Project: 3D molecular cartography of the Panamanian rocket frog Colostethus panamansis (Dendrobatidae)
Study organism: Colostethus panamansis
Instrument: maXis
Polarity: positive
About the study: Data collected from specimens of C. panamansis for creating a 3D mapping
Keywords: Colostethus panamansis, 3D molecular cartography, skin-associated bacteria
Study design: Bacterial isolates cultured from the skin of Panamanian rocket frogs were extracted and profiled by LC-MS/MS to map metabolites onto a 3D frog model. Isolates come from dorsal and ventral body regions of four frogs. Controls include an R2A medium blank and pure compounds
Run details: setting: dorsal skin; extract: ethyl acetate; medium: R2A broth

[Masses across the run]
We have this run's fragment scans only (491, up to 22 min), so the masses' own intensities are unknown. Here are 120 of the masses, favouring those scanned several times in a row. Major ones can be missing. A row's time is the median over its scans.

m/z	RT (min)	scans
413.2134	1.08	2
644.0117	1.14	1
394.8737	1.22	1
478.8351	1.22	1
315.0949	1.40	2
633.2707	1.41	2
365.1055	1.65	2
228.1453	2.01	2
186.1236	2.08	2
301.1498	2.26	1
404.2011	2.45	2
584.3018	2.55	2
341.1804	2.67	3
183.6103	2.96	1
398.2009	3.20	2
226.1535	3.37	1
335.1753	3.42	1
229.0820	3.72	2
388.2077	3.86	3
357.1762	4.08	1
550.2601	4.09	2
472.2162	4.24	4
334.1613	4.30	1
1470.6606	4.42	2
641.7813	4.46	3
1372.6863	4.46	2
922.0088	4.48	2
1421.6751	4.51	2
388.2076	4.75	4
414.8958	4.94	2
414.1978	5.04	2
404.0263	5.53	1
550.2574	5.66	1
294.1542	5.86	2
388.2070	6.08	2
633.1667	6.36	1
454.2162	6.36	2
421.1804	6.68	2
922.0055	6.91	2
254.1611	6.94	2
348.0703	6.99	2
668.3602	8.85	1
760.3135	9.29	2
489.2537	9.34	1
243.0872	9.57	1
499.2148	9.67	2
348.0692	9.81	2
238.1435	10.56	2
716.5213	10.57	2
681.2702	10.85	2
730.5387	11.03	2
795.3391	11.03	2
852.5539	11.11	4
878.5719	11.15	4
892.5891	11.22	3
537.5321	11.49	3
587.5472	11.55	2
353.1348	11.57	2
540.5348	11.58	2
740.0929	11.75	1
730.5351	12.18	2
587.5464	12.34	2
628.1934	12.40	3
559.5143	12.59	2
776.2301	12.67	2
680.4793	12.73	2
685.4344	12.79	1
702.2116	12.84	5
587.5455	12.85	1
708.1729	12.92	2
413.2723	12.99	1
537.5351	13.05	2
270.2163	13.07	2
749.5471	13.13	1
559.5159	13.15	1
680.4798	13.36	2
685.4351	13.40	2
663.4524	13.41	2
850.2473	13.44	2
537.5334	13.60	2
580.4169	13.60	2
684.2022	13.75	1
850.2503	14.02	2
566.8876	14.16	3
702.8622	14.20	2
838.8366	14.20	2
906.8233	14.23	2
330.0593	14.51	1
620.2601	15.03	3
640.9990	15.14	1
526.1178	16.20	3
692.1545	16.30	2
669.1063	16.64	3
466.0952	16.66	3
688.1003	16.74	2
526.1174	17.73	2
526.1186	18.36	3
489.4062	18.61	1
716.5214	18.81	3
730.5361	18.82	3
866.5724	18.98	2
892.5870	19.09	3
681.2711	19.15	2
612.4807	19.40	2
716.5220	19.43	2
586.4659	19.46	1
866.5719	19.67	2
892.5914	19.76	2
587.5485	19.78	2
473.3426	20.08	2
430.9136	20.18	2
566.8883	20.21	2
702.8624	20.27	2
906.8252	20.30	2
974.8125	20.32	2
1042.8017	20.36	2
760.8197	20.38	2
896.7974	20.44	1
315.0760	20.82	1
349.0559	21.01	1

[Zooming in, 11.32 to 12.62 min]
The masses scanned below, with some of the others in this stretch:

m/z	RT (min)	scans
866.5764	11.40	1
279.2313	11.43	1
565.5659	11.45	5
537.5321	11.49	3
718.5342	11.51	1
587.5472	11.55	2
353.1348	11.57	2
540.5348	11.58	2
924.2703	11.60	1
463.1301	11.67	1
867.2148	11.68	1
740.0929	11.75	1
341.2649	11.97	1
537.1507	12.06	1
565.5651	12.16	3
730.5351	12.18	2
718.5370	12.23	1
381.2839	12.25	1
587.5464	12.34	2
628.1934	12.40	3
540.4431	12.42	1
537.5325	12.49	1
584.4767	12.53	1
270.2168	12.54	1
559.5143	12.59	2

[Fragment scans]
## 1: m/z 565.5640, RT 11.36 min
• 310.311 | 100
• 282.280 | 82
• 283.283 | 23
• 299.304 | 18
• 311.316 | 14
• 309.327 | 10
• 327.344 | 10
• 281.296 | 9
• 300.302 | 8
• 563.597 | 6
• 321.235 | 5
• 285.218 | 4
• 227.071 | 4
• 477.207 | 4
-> Tentatively N-[2-(hexadecanoylamino)ethyl]octadecanamide, CCCCCCCCCCCCCCCCCC(=O)NCCNC(=O)CCCCCCCCCCCCCCC or a related isomer (C36H72N2O2, [M+H]+). A better scan would help confirm this. (p = 0.69).
Fragment ions: 310.311 = C20H40NO+; 309.327 = C20H41N2+; 299.304 = C18H39N2O+; 282.280 = C18H36NO+; 281.296 = C18H37N2+

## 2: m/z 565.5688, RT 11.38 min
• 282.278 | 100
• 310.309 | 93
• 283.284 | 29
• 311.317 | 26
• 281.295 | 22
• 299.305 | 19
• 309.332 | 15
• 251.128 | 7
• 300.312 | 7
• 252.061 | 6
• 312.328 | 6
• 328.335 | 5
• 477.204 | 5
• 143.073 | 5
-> Tentatively N-[2-(hexadecanoylamino)ethyl]octadecanamide, CCCCCCCCCCCCCCCCCC(=O)NCCNC(=O)CCCCCCCCCCCCCCC or a related isomer (C36H72N2O2, [M+H]+). A better scan would help confirm this. (p = 0.69).
Fragment ions: 312.328 = C20H42NO+; 310.309 = C20H40NO+; 299.305 = C18H39N2O+; 282.278 = C18H36NO+; 281.295 = C18H37N2+

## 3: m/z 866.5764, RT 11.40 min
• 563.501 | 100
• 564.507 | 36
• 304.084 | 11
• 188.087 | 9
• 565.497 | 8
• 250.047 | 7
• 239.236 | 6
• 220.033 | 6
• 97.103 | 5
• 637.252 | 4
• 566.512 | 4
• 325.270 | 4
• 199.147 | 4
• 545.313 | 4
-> Ion formula probably C44H85NO13P+. (p = 0.66).
Fragment ions: 565.497 = C32H70O5P+; 239.236 = C16H31O+; 97.103 = C7H13+

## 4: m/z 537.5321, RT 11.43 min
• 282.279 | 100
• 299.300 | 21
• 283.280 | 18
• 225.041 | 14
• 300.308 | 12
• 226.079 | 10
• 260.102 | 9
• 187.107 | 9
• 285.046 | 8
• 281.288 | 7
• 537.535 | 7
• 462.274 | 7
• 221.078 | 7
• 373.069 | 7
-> Tentatively N-[2-(hexadecanoylamino)ethyl]hexadecanamide, CCCCCCCCCCCCCCCC(=O)NCCNC(=O)CCCCCCCCCCCCCCC or a related isomer (C34H68N2O2, [M+H]+). A better scan would help confirm this. (p = 0.56).
Fragment ions: 537.535 = C34H69N2O2+ precursor; 282.279 = C18H36NO+

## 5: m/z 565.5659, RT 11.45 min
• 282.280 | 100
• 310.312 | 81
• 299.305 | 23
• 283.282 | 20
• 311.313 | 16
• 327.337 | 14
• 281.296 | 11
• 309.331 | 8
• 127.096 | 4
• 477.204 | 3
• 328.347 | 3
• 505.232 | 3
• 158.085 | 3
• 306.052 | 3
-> C36H73N2O2+; most likely C36H72N2O2 as [M+H]+. No structure assigned. (p = 0.96).
Fragment ions: 327.337 = C20H43N2O+; 310.312 = C20H40NO+; 299.305 = C18H39N2O+; 282.280 = C18H36NO+; 281.296 = C18H37N2+
Possible structures for C36H72N2O2 [M+H]+ (probability): N-[2-(hexadecanoylamino)ethyl]octadecanamide, CCCCCCCCCCCCCCCCCC(=O)NCCNC(=O)CCCCCCCCCCCCCCC 0.55; other 0.45

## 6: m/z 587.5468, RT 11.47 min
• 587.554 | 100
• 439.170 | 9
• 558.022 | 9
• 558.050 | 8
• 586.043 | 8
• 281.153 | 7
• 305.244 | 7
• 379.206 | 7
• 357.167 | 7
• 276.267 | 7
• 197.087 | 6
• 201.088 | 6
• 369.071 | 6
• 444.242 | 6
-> Ion formula C36H72N2NaO2+; adduct and structure open. This ion alone may not settle the call.

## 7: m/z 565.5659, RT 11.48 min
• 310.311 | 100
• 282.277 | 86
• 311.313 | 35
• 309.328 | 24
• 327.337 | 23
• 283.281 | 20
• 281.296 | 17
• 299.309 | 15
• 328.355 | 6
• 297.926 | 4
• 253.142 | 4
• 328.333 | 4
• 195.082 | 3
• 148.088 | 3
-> Tentatively N-[2-(hexadecanoylamino)ethyl]octadecanamide, CCCCCCCCCCCCCCCCCC(=O)NCCNC(=O)CCCCCCCCCCCCCCC or a related isomer (C36H72N2O2, [M+H]+). (p = 0.52). Likely class: Fatty Acyls.
Fragment ions: 328.355 = C21H46NO+; 327.337 = C20H43N2O+; 310.311 = C20H40NO+; 309.328 = C20H41N2+; 299.309 = C18H39N2O+; 282.277 = C18H36NO+; 281.296 = C18H37N2+
Possible structures for C36H72N2O2 [M+H]+ (probability): N-[2-(hexadecanoylamino)ethyl]octadecanamide, CCCCCCCCCCCCCCCCCC(=O)NCCNC(=O)CCCCCCCCCCCCCCC 0.49; other 0.51

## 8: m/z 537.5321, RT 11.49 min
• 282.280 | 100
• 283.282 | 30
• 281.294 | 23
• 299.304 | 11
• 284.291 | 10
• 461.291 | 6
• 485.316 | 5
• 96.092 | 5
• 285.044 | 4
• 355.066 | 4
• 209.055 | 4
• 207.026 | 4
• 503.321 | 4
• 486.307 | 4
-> Tentatively N-[2-(hexadecanoylamino)ethyl]hexadecanamide, CCCCCCCCCCCCCCCC(=O)NCCNC(=O)CCCCCCCCCCCCCCC or a related isomer (C34H68N2O2, [M+H]+). A better scan would help confirm this. (p = 0.62).
Fragment ions: 299.304 = C18H39N2O+; 282.280 = C18H36NO+; 281.294 = C18H37N2+

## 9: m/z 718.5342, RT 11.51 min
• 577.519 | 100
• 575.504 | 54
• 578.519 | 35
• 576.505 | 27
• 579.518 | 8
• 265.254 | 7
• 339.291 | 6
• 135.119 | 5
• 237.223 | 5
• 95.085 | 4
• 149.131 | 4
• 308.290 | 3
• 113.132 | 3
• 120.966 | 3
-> Ion formula C39H77NO8P+; adduct and structure open. (p = 1.00). Likely class: Glycerophospholipids.
Fragment ions: 577.519 = C37H69O4+ (loss of C2H8NO4P); 575.504 = C37H67O4+; 339.291 = C21H39O3+; 265.254 = C18H33O+; 237.223 = C16H29O+; 135.119 = C10H15+; 95.085 = C7H11+

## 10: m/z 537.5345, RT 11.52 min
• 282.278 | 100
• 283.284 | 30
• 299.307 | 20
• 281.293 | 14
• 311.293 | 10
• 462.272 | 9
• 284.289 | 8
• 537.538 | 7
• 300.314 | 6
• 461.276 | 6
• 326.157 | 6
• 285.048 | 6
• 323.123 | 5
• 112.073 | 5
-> Tentatively N-[2-(hexadecanoylamino)ethyl]hexadecanamide, CCCCCCCCCCCCCCCC(=O)NCCNC(=O)CCCCCCCCCCCCCCC or a related isomer (C34H68N2O2, [M+H]+). A better scan would help confirm this. (p = 0.59).
Fragment ions: 537.538 = C34H69N2O2+ precursor; 311.293 = C20H39O2+; 299.307 = C18H39N2O+; 282.278 = C18H36NO+; 281.293 = C18H37N2+

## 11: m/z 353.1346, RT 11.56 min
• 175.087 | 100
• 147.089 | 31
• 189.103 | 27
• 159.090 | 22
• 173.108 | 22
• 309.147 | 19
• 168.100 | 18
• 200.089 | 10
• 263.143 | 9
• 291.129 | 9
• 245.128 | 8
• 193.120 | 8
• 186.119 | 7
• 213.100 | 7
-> C16H21N2O7+; most likely C16H20N2O7 as [M+H]+. No structure assigned. (p = 0.75).
Fragment ions: 309.147 = C15H21N2O5+ (loss of CO2); 245.128 = C14H17N2O2+ (loss of C2H4O5); 213.100 = C13H13N2O+ (loss of C3H8O6); 200.089 = C9H14NO4+ (loss of C7H7NO3); 189.103 = C11H13N2O+ (loss of C5H8O6); 175.087 = C10H11N2O+ (loss of C6H10O6); 173.108 = C11H13N2+ (loss of C5H8O7)
Possible structures for C16H20N2O7 [M+H]+ (probability): Cc1cc2nc(C(=O)O)c(=O)n(CC(O)C(O)C(O)CO)c2cc1C 0.38; O=C(O)CCC(=O)OCC1Cc2nc3c(nc2CO1)CC(CO)OC3 (in silico) 0.04; other 0.58

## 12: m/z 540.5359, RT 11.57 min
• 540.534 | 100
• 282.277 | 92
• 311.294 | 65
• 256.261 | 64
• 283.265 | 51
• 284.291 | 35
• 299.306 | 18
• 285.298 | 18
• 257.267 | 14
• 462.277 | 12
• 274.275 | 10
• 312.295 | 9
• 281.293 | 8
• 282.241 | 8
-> Ion formula C34H70NO3+; adduct and structure open. (p = 0.99).
Fragment ions: 540.534 = C34H70NO3+ precursor; 311.294 = C20H39O2+; 283.265 = C18H35O2+; 282.277 = C18H36NO+; 282.241 = C17H32NO2+; 274.275 = C16H36NO2+; 256.261 = C16H34NO+

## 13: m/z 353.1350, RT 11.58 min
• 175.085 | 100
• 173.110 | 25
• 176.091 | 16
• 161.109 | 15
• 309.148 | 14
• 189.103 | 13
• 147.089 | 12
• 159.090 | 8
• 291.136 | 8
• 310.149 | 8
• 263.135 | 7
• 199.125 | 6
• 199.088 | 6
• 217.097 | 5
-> C16H21N2O7+; most likely C16H20N2O7 as [M+H]+. No structure assigned. (p = 0.75).
Fragment ions: 309.148 = C15H21N2O5+ (loss of CO2); 291.136 = C15H19N2O4+ (loss of CH2O3); 217.097 = C12H13N2O2+ (loss of C4H8O5); 199.088 = C12H11N2O+ (loss of C4H10O6); 189.103 = C11H13N2O+ (loss of C5H8O6); 175.085 = C10H11N2O+ (loss of C6H10O6); 161.109 = C10H13N2+ (loss of C6H8O7)
Possible structures for C16H20N2O7 [M+H]+ (probability): Cc1cc2nc(C(=O)O)c(=O)n(CC(O)C(O)C(O)CO)c2cc1C 0.38; CC(=O)OC(C(=O)O)C1OCCN(c2cccc(C(C)(C)O)n2)C1=O 0.10; O=C(O)CCC(=O)OCC1Cc2nc3c(nc2CO1)CC(CO)OC3 (in silico) 0.03; other 0.49

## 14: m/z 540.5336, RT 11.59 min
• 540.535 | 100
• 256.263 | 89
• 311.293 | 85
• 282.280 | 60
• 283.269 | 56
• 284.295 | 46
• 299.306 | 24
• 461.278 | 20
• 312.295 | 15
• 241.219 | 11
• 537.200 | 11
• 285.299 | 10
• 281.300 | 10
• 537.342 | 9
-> Ion formula C34H70NO3+; adduct and structure open. (p = 0.99).
Fragment ions: 540.535 = C34H70NO3+ precursor; 311.293 = C20H39O2+; 284.295 = C18H38NO+; 282.280 = C18H36NO+; 256.263 = C16H34NO+; 241.219 = C15H29O2+

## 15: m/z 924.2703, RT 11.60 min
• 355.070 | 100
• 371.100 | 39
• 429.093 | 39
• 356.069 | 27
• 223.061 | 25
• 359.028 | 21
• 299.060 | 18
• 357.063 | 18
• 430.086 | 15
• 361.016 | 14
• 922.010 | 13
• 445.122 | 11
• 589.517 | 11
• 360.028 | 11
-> Likely siloxane background ion. A better scan would help confirm this. (p = 0.93)

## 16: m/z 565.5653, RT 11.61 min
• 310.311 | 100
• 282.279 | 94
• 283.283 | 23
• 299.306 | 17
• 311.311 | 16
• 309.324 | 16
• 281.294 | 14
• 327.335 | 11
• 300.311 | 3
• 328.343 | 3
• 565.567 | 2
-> C36H73N2O2+; most likely C36H72N2O2 as [M+H]+. No structure assigned. (p = 0.98). Likely class: Fatty Acyls.
Fragment ions: 565.567 = C36H73N2O2+ precursor; 327.335 = C20H43N2O+; 310.311 = C20H40NO+; 309.324 = C20H41N2+; 299.306 = C18H39N2O+; 282.279 = C18H36NO+; 281.294 = C18H37N2+
Possible structures for C36H72N2O2 [M+H]+ (probability): N-[2-(hexadecanoylamino)ethyl]octadecanamide, CCCCCCCCCCCCCCCCCC(=O)NCCNC(=O)CCCCCCCCCCCCCCC 0.56; other 0.44

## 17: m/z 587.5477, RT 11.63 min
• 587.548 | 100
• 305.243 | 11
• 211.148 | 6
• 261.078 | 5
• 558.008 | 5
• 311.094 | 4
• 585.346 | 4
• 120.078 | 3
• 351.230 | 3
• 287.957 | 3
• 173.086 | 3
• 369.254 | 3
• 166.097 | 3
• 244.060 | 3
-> Ion formula C36H72N2NaO2+; adduct and structure open. This ion alone may not settle the call.

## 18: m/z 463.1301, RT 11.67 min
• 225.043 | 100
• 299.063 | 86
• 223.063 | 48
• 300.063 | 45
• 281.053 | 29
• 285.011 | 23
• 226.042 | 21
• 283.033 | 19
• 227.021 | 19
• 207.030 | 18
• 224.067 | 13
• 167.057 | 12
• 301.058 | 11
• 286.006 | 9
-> Unassigned.

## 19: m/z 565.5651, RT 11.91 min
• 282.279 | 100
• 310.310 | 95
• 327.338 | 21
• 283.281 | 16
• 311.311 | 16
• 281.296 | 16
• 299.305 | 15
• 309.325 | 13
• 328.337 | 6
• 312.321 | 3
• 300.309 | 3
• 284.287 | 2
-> C36H73N2O2+; most likely C36H72N2O2 as [M+H]+. No structure assigned. (p = 0.99). Likely class: Fatty Acyls.
Fragment ions: 327.338 = C20H43N2O+; 310.310 = C20H40NO+; 309.325 = C20H41N2+; 299.305 = C18H39N2O+; 282.279 = C18H36NO+; 281.296 = C18H37N2+
Possible structures for C36H72N2O2 [M+H]+ (probability): N-[2-(hexadecanoylamino)ethyl]octadecanamide, CCCCCCCCCCCCCCCCCC(=O)NCCNC(=O)CCCCCCCCCCCCCCC 0.57; other 0.43

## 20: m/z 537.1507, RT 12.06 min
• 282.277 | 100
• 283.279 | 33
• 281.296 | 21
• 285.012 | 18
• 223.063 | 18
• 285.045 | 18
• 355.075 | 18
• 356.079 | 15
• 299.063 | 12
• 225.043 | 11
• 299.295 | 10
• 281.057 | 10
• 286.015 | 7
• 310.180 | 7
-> Likely siloxane background ion. A better scan would help confirm this. (p = 0.92)

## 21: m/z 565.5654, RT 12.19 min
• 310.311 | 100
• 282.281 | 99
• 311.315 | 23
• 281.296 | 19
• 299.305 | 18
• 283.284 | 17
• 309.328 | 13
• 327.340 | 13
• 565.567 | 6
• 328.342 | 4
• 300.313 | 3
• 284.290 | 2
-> C36H73N2O2+; most likely C36H72N2O2 as [M+H]+. No structure assigned. (p = 0.99).
Fragment ions: 565.567 = C36H73N2O2+ precursor; 327.340 = C20H43N2O+; 310.311 = C20H40NO+; 309.328 = C20H41N2+; 299.305 = C18H39N2O+; 282.281 = C18H36NO+; 281.296 = C18H37N2+
Possible structures for C36H72N2O2 [M+H]+ (probability): N-[2-(hexadecanoylamino)ethyl]octadecanamide, CCCCCCCCCCCCCCCCCC(=O)NCCNC(=O)CCCCCCCCCCCCCCC 0.57; other 0.43

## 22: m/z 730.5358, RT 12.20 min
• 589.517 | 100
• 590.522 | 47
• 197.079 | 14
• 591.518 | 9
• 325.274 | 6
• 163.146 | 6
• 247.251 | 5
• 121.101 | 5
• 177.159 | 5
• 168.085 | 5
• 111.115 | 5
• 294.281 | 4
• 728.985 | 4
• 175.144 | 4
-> PE 35:2, C40H76NO8P, [M+H]+; phosphatidylethanolamine by its class-specific fragments.
Fragment ions: 589.517 = C38H69O4+ (loss of C2H8NO4P); 325.274 = C20H37O3+; 294.281 = C19H36NO+; 197.079 = C10H13O4+; 163.146 = C12H19+; 121.101 = C9H13+

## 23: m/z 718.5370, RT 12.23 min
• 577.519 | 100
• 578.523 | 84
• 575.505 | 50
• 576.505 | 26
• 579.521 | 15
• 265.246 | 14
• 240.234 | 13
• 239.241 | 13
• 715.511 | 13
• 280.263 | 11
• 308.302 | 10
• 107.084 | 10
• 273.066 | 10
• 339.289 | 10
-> [M+H]+ of PE 34:1, C39H76NO8P (rule-based lipid annotation).
Fragment ions: 578.523 = C33H73NO4P+ (loss of C6H4O4); 577.519 = C37H69O4+ (loss of C2H8NO4P); 575.505 = C37H67O4+; 339.289 = C21H39O3+; 280.263 = C18H34NO+; 273.066 = C15H14O3P+; 240.234 = C15H30NO+; 107.084 = C8H11+

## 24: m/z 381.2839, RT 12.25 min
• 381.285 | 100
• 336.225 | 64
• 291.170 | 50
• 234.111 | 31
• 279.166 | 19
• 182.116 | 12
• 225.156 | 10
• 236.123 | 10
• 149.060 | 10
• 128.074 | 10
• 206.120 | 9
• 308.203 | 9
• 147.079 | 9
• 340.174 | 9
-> Ion formula probably C20H37N4O3+. A better scan would help confirm this.

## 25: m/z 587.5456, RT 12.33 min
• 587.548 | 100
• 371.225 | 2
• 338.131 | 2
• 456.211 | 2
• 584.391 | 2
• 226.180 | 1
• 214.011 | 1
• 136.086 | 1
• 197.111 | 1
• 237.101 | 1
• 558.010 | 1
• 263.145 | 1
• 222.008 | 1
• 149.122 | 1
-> Ion formula C36H72N2NaO2+; adduct and structure open. This ion alone may not settle the call.

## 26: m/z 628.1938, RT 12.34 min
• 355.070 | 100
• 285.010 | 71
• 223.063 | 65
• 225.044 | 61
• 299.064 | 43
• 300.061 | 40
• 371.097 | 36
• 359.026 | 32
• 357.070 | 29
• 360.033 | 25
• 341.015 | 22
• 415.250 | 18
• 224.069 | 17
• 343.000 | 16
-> Likely siloxane background ion. (p = 0.95)

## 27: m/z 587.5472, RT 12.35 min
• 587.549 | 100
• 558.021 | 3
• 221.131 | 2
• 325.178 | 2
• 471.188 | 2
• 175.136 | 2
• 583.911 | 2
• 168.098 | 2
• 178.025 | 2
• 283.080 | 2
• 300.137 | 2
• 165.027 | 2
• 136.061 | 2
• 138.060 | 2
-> Ion formula C36H72N2NaO2+; adduct and structure open. This ion alone may not settle the call.

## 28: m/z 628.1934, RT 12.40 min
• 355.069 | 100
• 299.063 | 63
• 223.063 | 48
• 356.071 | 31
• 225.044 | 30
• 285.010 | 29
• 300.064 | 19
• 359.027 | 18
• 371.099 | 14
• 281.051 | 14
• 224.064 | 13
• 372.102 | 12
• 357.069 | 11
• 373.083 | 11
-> Precursor ion composition C27H34NO16+; no structure assigned.
Fragment ions: 371.099 = C16H19O10+; 357.069 = C11H17O13+; 299.063 = C9H15O11+; 285.010 = C7H9O12+; 281.051 = C9H13O10+

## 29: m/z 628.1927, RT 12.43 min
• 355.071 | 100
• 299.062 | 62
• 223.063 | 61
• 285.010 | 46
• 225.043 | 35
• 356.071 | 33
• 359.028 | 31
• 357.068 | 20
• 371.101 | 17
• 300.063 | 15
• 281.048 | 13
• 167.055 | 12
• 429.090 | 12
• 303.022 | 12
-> Level 4: C27H34NO16+.
Fragment ions: 357.068 = C11H17O13+; 299.062 = C9H15O11+; 285.010 = C7H9O12+; 281.048 = C9H13O10+; 167.055 = C5H11O6+

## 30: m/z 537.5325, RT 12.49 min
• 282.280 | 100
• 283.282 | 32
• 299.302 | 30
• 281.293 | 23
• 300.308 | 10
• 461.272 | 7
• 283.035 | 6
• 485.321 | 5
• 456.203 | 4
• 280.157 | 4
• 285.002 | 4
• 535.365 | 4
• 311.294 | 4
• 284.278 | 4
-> Tentatively N-[2-(hexadecanoylamino)ethyl]hexadecanamide, CCCCCCCCCCCCCCCC(=O)NCCNC(=O)CCCCCCCCCCCCCCC or a related isomer (C34H68N2O2, [M+H]+). A better scan would help confirm this. (p = 0.70).
Fragment ions: 299.302 = C18H39N2O+; 282.280 = C18H36NO+; 281.293 = C18H37N2+

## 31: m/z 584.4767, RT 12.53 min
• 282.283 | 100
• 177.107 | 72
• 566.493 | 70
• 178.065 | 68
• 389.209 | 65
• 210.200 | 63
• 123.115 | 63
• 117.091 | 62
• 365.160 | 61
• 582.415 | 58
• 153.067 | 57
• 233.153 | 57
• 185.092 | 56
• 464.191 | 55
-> Ion formula probably C30H66NO9+. A better scan would help confirm this.

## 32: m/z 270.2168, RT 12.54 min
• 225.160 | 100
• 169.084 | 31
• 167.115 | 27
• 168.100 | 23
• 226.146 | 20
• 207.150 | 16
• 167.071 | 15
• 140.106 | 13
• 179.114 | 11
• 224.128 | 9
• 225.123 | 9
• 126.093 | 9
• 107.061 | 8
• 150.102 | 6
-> C14H28N3O2+; most likely C14H27N3O2 as [M+H]+. No structure assigned. A better scan would help confirm this. (p = 0.85).
Fragment ions: 225.160 = C12H21N2O2+ (loss of C2H7N); 207.150 = C12H19N2O+; 168.100 = C9H14NO2+ (loss of C5H14N2); 140.106 = C8H14NO+ (loss of C6H14N2O); 126.093 = C7H12NO+ (loss of C7H16N2O); 107.061 = C6H7N2+

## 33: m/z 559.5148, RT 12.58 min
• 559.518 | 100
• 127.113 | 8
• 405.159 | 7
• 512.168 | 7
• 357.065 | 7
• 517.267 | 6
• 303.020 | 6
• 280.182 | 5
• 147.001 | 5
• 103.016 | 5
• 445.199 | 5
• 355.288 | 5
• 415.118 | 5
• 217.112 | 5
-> Ion formula probably C34H68N2NaO2+. This ion alone may not settle the call.

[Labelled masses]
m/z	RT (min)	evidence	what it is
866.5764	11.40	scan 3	tentatively C44H85NO13P+
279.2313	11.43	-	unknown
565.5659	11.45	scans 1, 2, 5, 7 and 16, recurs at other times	tentatively N-[2-(hexadecanoylamino)ethyl]octadecanamide or an isomer, C36H72N2O2 [M+H]+, usually a lab contaminant (perhaps background, or a peak's tail)
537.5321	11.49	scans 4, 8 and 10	tentatively N-[2-(hexadecanoylamino)ethyl]hexadecanamide or an isomer, C34H68N2O2 [M+H]+, usually a lab contaminant
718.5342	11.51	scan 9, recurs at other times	C39H77NO8P+ (perhaps background, or a peak's tail)
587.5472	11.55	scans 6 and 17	probably C36H72N2NaO2+
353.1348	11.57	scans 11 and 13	probably C16H20N2O7 [M+H]+
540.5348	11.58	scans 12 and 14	C34H70NO3+
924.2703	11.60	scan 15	probably a siloxane background ion
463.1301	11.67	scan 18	unknown
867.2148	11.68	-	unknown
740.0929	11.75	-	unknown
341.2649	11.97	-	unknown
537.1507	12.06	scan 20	probably a siloxane background ion
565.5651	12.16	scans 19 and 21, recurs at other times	probably C36H72N2O2 [M+H]+ (perhaps background, or a peak's tail)
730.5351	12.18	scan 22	PE 35:2, C40H76NO8P [M+H]+
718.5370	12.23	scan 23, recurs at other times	PE 34:1, C39H76NO8P [M+H]+ (perhaps background, or a peak's tail)
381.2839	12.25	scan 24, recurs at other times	tentatively C20H37N4O3+ (perhaps background, or a peak's tail)
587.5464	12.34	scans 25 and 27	probably C36H72N2NaO2+
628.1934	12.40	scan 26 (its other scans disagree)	probably a siloxane background ion
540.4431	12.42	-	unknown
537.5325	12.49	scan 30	tentatively N-[2-(hexadecanoylamino)ethyl]hexadecanamide or an isomer, C34H68N2O2 [M+H]+, usually a lab contaminant
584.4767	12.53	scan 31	tentatively C30H66NO9+
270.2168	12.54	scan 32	probably C14H27N3O2 [M+H]+
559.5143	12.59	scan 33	tentatively C34H68N2NaO2+